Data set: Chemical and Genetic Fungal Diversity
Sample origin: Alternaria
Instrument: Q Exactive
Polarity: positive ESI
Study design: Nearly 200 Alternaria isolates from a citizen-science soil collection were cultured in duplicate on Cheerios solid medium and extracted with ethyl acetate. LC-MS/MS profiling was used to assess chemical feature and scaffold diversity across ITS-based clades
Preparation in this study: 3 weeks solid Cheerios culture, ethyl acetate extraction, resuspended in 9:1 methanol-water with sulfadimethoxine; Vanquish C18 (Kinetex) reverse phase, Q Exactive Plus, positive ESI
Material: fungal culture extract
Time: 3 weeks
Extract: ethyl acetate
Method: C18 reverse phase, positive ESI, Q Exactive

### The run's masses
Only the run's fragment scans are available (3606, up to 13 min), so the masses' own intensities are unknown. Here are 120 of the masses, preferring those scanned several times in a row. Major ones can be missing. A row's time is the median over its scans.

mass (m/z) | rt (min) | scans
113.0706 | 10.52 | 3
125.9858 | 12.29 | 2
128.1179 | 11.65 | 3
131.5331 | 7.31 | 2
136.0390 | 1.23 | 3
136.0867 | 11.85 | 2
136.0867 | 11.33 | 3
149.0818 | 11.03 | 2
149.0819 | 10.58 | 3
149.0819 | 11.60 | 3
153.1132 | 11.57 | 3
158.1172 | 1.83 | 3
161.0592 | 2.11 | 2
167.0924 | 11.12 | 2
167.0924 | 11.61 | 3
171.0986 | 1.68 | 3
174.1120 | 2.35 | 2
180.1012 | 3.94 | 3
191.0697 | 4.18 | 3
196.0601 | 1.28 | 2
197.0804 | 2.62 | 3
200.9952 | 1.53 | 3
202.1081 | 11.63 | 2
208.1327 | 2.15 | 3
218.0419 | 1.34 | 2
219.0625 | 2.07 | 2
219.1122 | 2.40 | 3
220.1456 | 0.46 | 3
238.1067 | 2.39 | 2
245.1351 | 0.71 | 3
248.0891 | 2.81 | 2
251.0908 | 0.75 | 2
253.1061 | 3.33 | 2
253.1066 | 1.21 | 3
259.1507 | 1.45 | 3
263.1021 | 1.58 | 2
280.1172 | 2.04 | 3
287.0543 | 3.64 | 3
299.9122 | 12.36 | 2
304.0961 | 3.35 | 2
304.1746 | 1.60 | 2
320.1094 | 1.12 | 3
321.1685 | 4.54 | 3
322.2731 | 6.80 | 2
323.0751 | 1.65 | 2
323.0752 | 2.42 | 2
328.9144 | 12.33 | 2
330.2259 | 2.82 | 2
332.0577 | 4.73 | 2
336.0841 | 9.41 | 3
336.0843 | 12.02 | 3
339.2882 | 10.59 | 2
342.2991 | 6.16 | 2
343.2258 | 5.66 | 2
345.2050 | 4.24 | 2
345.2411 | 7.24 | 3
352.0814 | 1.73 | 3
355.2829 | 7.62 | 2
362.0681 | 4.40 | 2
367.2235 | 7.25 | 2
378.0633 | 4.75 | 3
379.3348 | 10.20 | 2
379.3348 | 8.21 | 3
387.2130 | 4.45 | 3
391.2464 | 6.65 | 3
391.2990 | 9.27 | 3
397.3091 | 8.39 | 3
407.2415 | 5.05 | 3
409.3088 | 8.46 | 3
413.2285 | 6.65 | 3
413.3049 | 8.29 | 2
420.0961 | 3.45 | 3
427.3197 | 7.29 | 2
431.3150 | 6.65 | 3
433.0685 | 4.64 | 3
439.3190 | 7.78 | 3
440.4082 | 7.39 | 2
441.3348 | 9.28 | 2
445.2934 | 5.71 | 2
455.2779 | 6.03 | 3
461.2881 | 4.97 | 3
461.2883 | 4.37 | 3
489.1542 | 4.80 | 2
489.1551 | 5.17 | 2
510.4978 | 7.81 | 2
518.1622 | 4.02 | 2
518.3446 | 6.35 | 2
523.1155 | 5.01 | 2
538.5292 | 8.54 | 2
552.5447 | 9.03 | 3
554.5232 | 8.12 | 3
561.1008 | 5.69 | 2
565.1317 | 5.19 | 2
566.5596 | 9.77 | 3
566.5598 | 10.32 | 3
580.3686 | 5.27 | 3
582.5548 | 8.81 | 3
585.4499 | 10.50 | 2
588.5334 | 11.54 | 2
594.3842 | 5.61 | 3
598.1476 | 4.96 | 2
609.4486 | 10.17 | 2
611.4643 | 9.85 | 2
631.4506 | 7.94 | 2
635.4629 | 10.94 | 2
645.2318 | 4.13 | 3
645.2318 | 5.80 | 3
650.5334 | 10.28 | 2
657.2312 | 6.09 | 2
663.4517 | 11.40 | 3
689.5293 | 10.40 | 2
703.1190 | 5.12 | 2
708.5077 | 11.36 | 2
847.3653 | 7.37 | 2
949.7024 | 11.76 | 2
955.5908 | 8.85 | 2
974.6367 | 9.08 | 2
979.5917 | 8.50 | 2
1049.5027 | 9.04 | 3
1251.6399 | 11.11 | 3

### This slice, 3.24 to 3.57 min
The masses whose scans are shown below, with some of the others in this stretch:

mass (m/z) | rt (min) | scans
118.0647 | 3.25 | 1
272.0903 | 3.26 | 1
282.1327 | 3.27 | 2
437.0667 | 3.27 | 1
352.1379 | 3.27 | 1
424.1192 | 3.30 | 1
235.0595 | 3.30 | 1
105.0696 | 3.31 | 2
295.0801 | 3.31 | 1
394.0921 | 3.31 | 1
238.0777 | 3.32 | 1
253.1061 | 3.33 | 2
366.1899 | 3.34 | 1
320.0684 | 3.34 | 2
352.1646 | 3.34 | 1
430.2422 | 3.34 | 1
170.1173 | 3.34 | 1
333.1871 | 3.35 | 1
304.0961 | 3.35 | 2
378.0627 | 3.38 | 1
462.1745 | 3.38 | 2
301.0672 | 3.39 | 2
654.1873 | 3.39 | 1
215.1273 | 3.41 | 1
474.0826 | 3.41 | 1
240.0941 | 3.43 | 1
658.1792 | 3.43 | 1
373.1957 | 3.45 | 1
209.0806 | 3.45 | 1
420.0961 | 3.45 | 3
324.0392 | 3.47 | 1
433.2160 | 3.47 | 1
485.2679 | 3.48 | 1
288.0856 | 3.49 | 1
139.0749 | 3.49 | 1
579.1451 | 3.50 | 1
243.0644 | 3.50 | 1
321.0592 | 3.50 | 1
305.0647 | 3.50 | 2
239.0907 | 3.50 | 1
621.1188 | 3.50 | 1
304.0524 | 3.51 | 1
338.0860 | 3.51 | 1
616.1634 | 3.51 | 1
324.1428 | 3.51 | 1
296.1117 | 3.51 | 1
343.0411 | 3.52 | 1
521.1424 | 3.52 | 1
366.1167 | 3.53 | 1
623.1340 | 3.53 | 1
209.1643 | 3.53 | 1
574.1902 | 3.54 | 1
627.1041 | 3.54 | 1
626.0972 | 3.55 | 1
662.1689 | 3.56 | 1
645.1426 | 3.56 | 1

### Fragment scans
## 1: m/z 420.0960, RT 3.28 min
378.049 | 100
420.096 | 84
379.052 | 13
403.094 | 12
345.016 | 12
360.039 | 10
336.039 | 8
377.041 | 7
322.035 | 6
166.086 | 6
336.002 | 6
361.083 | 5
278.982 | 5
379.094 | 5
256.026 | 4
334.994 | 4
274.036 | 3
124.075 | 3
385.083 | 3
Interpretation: Reads as iron adduct ion (FeC18H24N2O6+).

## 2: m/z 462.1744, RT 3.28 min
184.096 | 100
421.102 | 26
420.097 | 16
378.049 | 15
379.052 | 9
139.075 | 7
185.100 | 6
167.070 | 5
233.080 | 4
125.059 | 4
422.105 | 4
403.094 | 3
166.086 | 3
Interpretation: Likely formula C23H27NO9 ([M+H]+, ion C23H28NO9+). A better scan would help confirm this.
Peak assignments:
  139.075 = C8H11O2+
  167.070 = C9H11O3+
  184.096 = C9H14NO3+
  233.080 = C13H13O4+

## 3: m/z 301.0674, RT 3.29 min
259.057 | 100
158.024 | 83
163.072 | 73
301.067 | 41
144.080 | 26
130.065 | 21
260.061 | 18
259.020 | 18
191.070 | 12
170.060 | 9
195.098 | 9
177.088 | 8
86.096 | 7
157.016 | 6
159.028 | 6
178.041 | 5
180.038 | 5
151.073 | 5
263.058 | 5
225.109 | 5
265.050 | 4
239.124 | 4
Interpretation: Composition C14H14NaO6+; not identified further. A better scan would help confirm this.

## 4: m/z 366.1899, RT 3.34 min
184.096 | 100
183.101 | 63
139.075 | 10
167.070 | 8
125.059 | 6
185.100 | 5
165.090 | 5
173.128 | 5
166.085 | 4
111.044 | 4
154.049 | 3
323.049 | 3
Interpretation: Ion formula probably C19H28NO6+. A better scan would help confirm this.
Peak assignments:
  125.059 = C7H9O2+
  139.075 = C8H11O2+
  165.090 = C10H13O2+
  167.070 = C9H11O3+
  183.101 = C10H15O3+
  184.096 = C9H14NO3+

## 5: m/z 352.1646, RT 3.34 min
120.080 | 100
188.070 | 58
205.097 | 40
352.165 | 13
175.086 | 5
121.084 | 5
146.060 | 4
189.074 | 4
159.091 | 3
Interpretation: [M+H]+, C20H21N3O3, NC(Cc1ccccc1)C(=O)NC(Cc1c[nH]c2ccccc12)C(=O)O, H-phe-trp-oh [level 2] No standard was run, so an isomer is possible.
Peak assignments:
  120.080 = C8H10N+ phenylalanine immonium
  146.060 = C9H8NO+
  159.091 = C10H11N2+ tryptophan immonium
  175.086 = C10H11N2O+
  188.070 = C11H10NO2+ (piece *C(Cc1c[nH]c2ccccc12)C(=O)O)
  205.097 = C11H13N2O2+ (piece *NC(Cc1c[nH]c2ccccc12)C(=O)O)
  352.165 = C20H22N3O3+ (precursor)

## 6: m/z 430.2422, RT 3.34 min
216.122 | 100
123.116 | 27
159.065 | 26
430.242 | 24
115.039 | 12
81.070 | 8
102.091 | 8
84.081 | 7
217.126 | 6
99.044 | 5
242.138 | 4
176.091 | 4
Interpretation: Likely COC(=O)CCC(=O)OCCN1C(C)(C)CC(OC(=O)CCC(=O)OC)CC1(C)C (C21H35NO8, [M+H]+). Class: Carboxylic acids and derivatives.
Ranked candidates for C21H35NO8 [M+H]+:
  0.78 COC(=O)CCC(=O)OCCN1C(C)(C)CC(OC(=O)CCC(=O)OC)CC1(C)C
  0.22 none of these
Peak assignments:
  81.070 = C6H9+
  84.081 = C5H10N+ tetrahydropyridinium (piperidine type)
  99.044 = C5H7O2+
  102.091 = C5H12NO+
  115.039 = C5H7O3+ (piece *C(=O)CCC(=O)OC)
  123.116 = C9H15+
  159.065 = C7H11O4+ (piece *CCOC(=O)CCC(=O)OC)
  176.091 = C7H14NO4+
  216.122 = C10H18NO4+
  242.138 = C12H20NO4+
  430.242 = C21H36NO8+ (precursor)

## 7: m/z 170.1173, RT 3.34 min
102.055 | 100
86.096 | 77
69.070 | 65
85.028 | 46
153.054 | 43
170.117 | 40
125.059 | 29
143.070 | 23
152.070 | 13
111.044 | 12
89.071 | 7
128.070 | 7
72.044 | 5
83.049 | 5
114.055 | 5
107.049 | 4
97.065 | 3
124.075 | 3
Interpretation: Composition C9H16NO2+; not identified further.
Peak assignments:
  69.070 = C5H9+
  72.044 = C3H6NO+ (loss of C6H10O)
  83.049 = C5H7O+ (loss of C4H9NO)
  85.028 = C4H5O2+ (loss of C5H11N)
  86.096 = C5H12N+ (loss of C4H4O2)
  102.055 = C4H8NO2+ (loss of C5H8)
  107.049 = C7H7O+
  111.044 = C6H7O2+ (loss of C3H9N)
  114.055 = C5H8NO2+ (loss of C4H8)
  125.059 = C7H9O2+ (loss of C2H7N)
  128.070 = C6H10NO2+ (loss of C3H6)
  170.117 = C9H16NO2+ (precursor)

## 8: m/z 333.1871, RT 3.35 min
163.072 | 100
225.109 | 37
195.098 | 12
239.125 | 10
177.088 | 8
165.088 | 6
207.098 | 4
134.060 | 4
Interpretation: Likely formula C12H24N6O5 ([M+H]+, ion C12H25N6O5+).
Ranked candidates for C12H24N6O5 [M+H]+:
  0.47 COCN(COC)c1nc(NCO)nc(N(COC)COC)n1
  0.30 COCNc1nc(N(CO)COC)nc(N(COC)COC)n1
  0.23 none of these
Peak assignments:
  134.060 = C8H8NO+
  163.072 = C6H7N6+
  165.088 = C6H9N6+
  177.088 = C7H9N6+
  239.125 = C9H15N6O2+

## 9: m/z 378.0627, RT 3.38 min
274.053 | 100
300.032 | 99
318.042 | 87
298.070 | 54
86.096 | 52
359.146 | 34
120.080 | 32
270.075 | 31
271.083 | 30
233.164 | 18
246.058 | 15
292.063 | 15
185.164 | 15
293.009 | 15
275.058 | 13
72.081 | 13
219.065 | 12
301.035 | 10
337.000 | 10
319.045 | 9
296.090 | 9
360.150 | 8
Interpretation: Ion formula probably C17H16NO7S+.
Peak assignments:
  120.080 = C8H10N+
  219.065 = C12H11O4+
  246.058 = C13H12NO2S+
  270.075 = C15H12NO4+
  271.083 = C15H13NO4+•
  274.053 = C14H12NO3S+
  292.063 = C14H14NO4S+ (loss of C3H2O3)
  296.090 = C17H14NO4+ (loss of H2O3S)
  298.070 = C16H12NO5+ (loss of CH4O2S)
  300.032 = C15H10NO4S+ (loss of C2H6O3)
  318.042 = C15H12NO5S+ (loss of C2H4O2)

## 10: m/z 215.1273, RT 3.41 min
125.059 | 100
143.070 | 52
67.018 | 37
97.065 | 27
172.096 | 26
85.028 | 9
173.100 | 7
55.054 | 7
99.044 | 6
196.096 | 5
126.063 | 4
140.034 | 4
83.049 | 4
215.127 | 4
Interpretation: Likely formula C11H18O4 ([M+H]+, ion C11H19O4+).
Peak assignments:
  55.054 = C4H7+
  67.018 = C4H3O+
  85.028 = C4H5O2+
  97.065 = C6H9O+
  99.044 = C5H7O2+
  125.059 = C7H9O2+ (loss of C4H10O2)
  143.070 = C7H11O3+ (loss of C4H8O)
  215.127 = C11H19O4+ (precursor)

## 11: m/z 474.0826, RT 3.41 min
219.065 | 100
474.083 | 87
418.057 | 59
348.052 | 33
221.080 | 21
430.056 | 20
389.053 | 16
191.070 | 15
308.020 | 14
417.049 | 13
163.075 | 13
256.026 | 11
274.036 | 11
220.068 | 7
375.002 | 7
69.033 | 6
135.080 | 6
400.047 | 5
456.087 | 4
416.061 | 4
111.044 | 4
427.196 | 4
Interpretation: Fragments with one fitting formula: 135.080 C9H11O+, 69.033 C4H5O+.

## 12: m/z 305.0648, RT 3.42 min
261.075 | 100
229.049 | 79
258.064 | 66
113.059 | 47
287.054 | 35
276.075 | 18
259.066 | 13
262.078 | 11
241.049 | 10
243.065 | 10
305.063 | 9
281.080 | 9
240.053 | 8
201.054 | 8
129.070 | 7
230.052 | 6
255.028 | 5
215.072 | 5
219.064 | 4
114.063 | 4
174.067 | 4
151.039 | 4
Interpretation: Likely formula C15H12O7 ([M+H]+, ion C15H13O7+).
Peak assignments:
  129.070 = C10H9+
  201.054 = C12H9O3+
  219.064 = C12H11O4+ (loss of C3H2O3)
  229.049 = C13H9O4+ (loss of C2H4O3)
  241.049 = C14H9O4+ (loss of CH2O2 + H2O)
  243.065 = C14H11O4+ (loss of CH2O3)
  261.075 = C14H13O5+ (loss of CO2)
  287.054 = C15H11O6+ (loss of H2O)
  305.063 = C15H13O7+ (precursor)

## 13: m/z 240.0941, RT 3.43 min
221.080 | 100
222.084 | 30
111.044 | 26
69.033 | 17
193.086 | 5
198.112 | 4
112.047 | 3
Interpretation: Likely formula C12H14O5 ([M+H]+, ion C12H15O5+). The selected precursor is its M+1 isotope peak.

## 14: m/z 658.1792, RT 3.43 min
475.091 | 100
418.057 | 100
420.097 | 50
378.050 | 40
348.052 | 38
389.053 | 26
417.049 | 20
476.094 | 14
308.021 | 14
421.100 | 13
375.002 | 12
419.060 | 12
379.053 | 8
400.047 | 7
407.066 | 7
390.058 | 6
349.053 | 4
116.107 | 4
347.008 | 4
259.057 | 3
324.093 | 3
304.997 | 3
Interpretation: Tentative formulas, best first: C28H38NO13P2+, score 0.09.

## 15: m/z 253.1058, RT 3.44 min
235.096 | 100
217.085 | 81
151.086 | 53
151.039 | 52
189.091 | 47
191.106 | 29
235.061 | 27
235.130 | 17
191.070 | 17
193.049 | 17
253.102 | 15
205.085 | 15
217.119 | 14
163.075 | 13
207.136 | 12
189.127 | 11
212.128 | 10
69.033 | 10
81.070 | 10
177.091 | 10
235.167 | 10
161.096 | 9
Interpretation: Likely formula C13H16O5 ([M+H]+, ion C13H17O5+).
Peak assignments:
  69.033 = C4H5O+
  81.070 = C6H9+
  151.039 = C8H7O3+
  161.096 = C11H13O+ (loss of C2H4O4)
  163.075 = C10H11O2+ (loss of C3H6O3)
  177.091 = C11H13O2+ (loss of C2H4O3)
  189.091 = C12H13O2+ (loss of CH2O2 + H2O)
  191.070 = C11H11O3+ (loss of C2H6O2)
  191.106 = C12H15O2+ (loss of CH2O3)
  193.049 = C10H9O4+ (loss of C3H8O)
  205.085 = C12H13O3+ (loss of CH4O2)
  217.085 = C13H13O3+ (loss of 2 H2O)
  235.096 = C13H15O4+ (loss of H2O)

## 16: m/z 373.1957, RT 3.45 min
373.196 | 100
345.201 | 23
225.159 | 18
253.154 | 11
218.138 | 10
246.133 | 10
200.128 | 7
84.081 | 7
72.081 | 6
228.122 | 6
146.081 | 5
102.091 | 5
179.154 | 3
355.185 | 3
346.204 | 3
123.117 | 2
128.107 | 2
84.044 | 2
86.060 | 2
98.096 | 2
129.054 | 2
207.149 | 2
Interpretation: Composition C17H29N2O7+; not identified further.
Peak assignments:
  72.081 = C4H10N+
  84.044 = C4H6NO+
  84.081 = C5H10N+
  86.060 = C4H8NO+
  98.096 = C6H12N+
  102.091 = C5H12NO+
  123.117 = C9H15+
  128.107 = C7H14NO+
  129.054 = C6H9O3+
  146.081 = C6H12NO3+
  179.154 = C11H19N2+
  200.128 = C10H18NO3+
  207.149 = C12H19N2O+
  218.138 = C10H20NO4+
  225.159 = C12H21N2O2+
  228.122 = C11H18NO4+
  246.133 = C11H20NO5+
  253.154 = C13H21N2O3+
  345.201 = C16H29N2O6+ (loss of CO)
  355.185 = C17H27N2O6+ (loss of H2O)
  373.196 = C17H29N2O7+ (precursor)

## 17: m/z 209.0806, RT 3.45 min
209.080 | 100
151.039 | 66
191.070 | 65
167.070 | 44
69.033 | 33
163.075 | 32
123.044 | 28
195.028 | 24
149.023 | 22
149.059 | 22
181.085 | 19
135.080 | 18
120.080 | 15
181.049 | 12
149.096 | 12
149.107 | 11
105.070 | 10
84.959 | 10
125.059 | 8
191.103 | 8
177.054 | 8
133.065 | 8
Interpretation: The ion is best explained as C11H13O4+.
Peak assignments:
  69.033 = C4H5O+
  105.070 = C8H9+
  123.044 = C7H7O2+ (loss of C4H6O2)
  125.059 = C7H9O2+ (loss of C4H4O2)
  133.065 = C9H9O+ (loss of C2H4O3)
  135.080 = C9H11O+ (loss of C2H2O3)
  149.023 = C8H5O3+ (loss of C3H8O)
  149.059 = C9H9O2+ (loss of C2H4O2)
  151.039 = C8H7O3+ (loss of C3H6O)
  163.075 = C10H11O2+ (loss of CH2O2)
  167.070 = C9H11O3+ (loss of C2H2O)
  177.054 = C10H9O3+ (loss of CH4O)
  181.049 = C9H9O4+ (loss of C2H4)
  181.085 = C10H13O3+ (loss of CO)
  191.070 = C11H11O3+ (loss of H2O)
  209.080 = C11H13O4+ (precursor)

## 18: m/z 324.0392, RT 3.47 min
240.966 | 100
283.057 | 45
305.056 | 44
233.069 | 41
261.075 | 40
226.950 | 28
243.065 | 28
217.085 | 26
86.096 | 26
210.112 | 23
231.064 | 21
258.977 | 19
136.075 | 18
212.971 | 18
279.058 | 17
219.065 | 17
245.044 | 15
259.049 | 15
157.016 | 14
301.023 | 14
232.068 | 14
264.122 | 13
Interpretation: Reads as calcium adduct ion (CaC9H17N2O6Cl+).

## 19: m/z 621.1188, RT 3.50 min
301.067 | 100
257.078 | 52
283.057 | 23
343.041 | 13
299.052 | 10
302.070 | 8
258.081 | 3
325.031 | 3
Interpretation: Ion formula probably C29H26NaO14+. Another ion of the same compound would help confirm this.
Peak assignments:
  257.078 = C13H14NaO4+
  283.057 = C14H12NaO5+
  299.052 = C14H12NaO6+
  301.067 = C14H14NaO6+
  343.041 = C15H12NaO8+

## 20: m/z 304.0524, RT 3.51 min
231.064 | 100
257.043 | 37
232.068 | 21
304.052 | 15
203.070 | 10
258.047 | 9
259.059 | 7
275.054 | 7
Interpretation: Ion formula probably C15H11O7+. The selected precursor is its M+1 isotope peak.

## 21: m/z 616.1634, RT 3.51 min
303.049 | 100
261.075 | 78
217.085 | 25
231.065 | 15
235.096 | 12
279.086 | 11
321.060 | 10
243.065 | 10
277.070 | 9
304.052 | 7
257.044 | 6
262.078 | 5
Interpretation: Likely formula C29H26O14 ([M+NH4]+, ion C29H30NO14+). A better scan would help confirm this.
Peak assignments:
  217.085 = C13H13O3+
  231.065 = C13H11O4+
  235.096 = C13H15O4+
  243.065 = C14H11O4+
  257.044 = C14H9O5+
  261.075 = C14H13O5+
  277.070 = C14H13O6+
  279.086 = C14H15O6+
  303.049 = C15H11O7+
  321.060 = C15H13O8+

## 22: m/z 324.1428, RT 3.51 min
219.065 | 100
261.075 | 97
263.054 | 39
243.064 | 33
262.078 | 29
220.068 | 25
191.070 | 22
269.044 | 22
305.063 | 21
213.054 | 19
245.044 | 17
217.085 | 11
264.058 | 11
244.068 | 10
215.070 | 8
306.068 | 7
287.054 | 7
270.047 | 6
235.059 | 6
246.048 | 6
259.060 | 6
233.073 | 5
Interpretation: Ion formula probably C16H22NO6+.
Peak assignments:
  191.070 = C11H11O3+
  213.054 = C13H9O3+
  215.070 = C13H11O3+
  217.085 = C13H13O3+
  219.065 = C12H11O4+
  235.059 = C12H11O5+ (loss of C4H11NO)
  243.064 = C14H11O4+
  261.075 = C14H13O5+

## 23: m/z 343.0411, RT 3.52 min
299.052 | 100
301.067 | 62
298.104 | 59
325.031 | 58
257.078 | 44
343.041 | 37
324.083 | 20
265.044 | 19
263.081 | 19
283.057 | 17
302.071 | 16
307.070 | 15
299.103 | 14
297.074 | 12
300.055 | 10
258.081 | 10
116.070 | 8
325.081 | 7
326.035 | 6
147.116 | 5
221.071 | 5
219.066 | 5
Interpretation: Likely formula C15H12O8 ([M+Na]+, ion C15H12NaO8+). Some main peaks are unassigned, so the spectrum may be mixed.

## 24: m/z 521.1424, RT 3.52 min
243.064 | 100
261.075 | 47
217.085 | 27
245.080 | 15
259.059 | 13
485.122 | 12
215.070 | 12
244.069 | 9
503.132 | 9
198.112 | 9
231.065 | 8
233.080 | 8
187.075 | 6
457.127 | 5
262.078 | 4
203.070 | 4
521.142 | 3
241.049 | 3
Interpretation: Ion formula probably C28H25O10+.
Peak assignments:
  187.075 = C12H11O2+
  215.070 = C13H11O3+
  217.085 = C13H13O3+
  231.065 = C13H11O4+
  233.080 = C13H13O4+
  243.064 = C14H11O4+
  245.080 = C14H13O4+
  259.059 = C14H11O5+
  261.075 = C14H13O5+
  457.127 = C27H21O7+ (loss of CH2O2 + H2O)
  485.122 = C28H21O8+ (loss of 2 H2O)
  503.132 = C28H23O9+ (loss of H2O)
  521.142 = C28H25O10+ (precursor)

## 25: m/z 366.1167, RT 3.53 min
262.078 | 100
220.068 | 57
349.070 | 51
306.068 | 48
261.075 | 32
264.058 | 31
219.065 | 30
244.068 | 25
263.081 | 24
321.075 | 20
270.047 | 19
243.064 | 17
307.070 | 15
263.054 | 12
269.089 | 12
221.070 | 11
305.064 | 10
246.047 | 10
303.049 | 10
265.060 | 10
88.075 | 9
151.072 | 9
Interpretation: Ion formula probably C17H20NO8+. A better scan would help confirm this. Some main peaks are unassigned, so the spectrum may be mixed.

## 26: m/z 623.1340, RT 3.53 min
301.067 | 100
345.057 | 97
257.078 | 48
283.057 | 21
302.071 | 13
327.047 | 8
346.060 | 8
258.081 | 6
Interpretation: Ion formula probably C29H28NaO14+. Another ion of the same compound would help confirm this.
Peak assignments:
  257.078 = C13H14NaO4+
  283.057 = C14H12NaO5+
  301.067 = C14H14NaO6+
  327.047 = C15H12NaO7+
  345.057 = C15H14NaO8+

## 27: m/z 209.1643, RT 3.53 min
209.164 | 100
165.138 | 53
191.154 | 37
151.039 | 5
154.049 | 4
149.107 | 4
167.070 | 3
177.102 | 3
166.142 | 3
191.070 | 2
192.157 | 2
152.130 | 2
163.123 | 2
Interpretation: Likely formula C12H20N2O ([M+H]+, ion C12H21N2O+).
Peak assignments:
  149.107 = C9H13N2+ (loss of C3H8O)
  165.138 = C10H17N2+ (loss of C2H4O)
  191.154 = C12H19N2+ (loss of H2O)
  209.164 = C12H21N2O+ (precursor)

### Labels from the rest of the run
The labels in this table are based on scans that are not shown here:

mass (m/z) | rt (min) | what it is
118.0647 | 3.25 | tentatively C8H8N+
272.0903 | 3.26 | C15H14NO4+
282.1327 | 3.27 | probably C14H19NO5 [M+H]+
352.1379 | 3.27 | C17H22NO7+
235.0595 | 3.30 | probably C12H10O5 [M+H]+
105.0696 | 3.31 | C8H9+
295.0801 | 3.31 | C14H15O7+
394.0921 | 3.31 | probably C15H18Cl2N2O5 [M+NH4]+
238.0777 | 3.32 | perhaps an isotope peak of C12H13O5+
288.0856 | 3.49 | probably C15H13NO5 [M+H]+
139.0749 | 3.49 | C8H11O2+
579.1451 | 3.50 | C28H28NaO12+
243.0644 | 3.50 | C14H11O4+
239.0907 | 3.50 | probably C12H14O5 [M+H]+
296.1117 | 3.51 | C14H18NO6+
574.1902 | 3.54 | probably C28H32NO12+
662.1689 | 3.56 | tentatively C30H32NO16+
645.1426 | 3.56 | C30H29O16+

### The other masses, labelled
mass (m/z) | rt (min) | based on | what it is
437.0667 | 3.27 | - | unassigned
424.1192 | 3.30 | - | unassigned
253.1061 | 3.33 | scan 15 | probably C13H16O5 [M+H]+
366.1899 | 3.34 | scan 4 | tentatively C19H28NO6+
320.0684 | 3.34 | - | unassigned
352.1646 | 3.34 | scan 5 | putatively H-phe-trp-oh, C20H21N3O3 [M+H]+
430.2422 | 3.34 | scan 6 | likely COC(=O)CCC(=O)OCCN1C(C)(C)CC(OC(=O)CCC(=O)OC)CC1(C)C, C21H35NO8 [M+H]+, usually a lab contaminant
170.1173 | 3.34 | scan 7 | C9H16NO2+
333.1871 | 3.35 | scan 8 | probably C12H24N6O5 [M+H]+
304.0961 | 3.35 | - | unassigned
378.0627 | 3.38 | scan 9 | tentatively C17H16NO7S+
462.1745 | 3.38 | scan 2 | probably C23H27NO9 [M+H]+
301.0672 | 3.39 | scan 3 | probably C14H14NaO6+
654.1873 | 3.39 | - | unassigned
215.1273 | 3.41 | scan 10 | probably C11H18O4 [M+H]+
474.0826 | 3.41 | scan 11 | unassigned
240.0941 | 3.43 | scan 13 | perhaps an isotope peak of C12H15O5+
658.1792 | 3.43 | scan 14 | unassigned
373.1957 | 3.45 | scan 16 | C17H29N2O7+
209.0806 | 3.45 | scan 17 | C11H13O4+
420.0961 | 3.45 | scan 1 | probably an iron adduct ion
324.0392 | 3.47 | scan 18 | probably a calcium adduct ion
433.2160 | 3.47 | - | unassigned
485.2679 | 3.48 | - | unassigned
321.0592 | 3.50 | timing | probably [M+H]+ of the molecule that gives 343.0411 (C15H12O8)
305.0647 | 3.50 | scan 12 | probably C15H12O7 [M+H]+
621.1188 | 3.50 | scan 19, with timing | probably [M+Na]+ of the molecule that gives 616.1634 (C29H26O14)
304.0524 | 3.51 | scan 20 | perhaps an isotope peak of C15H11O7+
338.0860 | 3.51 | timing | probably [M+NH4]+ of the molecule that gives 343.0411 (C15H12O8)
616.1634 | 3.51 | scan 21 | probably C29H26O14 [M+NH4]+
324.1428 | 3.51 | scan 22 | tentatively C16H22NO6+
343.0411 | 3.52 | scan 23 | probably C15H12O8 [M+Na]+ (the spectrum may be mixed)
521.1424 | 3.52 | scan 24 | tentatively C28H25O10+
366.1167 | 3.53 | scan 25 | tentatively C17H20NO8+ (the spectrum may be mixed)
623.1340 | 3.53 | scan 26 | tentatively C29H28NaO14+
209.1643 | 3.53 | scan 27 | probably C12H20N2O [M+H]+
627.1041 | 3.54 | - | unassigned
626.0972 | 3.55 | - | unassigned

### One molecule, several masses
- At 3.51 min, 2 masses probably come from one molecule, C29H26O14: 616.1634 [M+NH4]+ and 621.1188 [M+Na]+.
- At 3.52 min, 3 masses probably come from one molecule, C15H12O8: 343.0411 [M+Na]+, 321.0592 [M+H]+ and 338.0860 [M+NH4]+.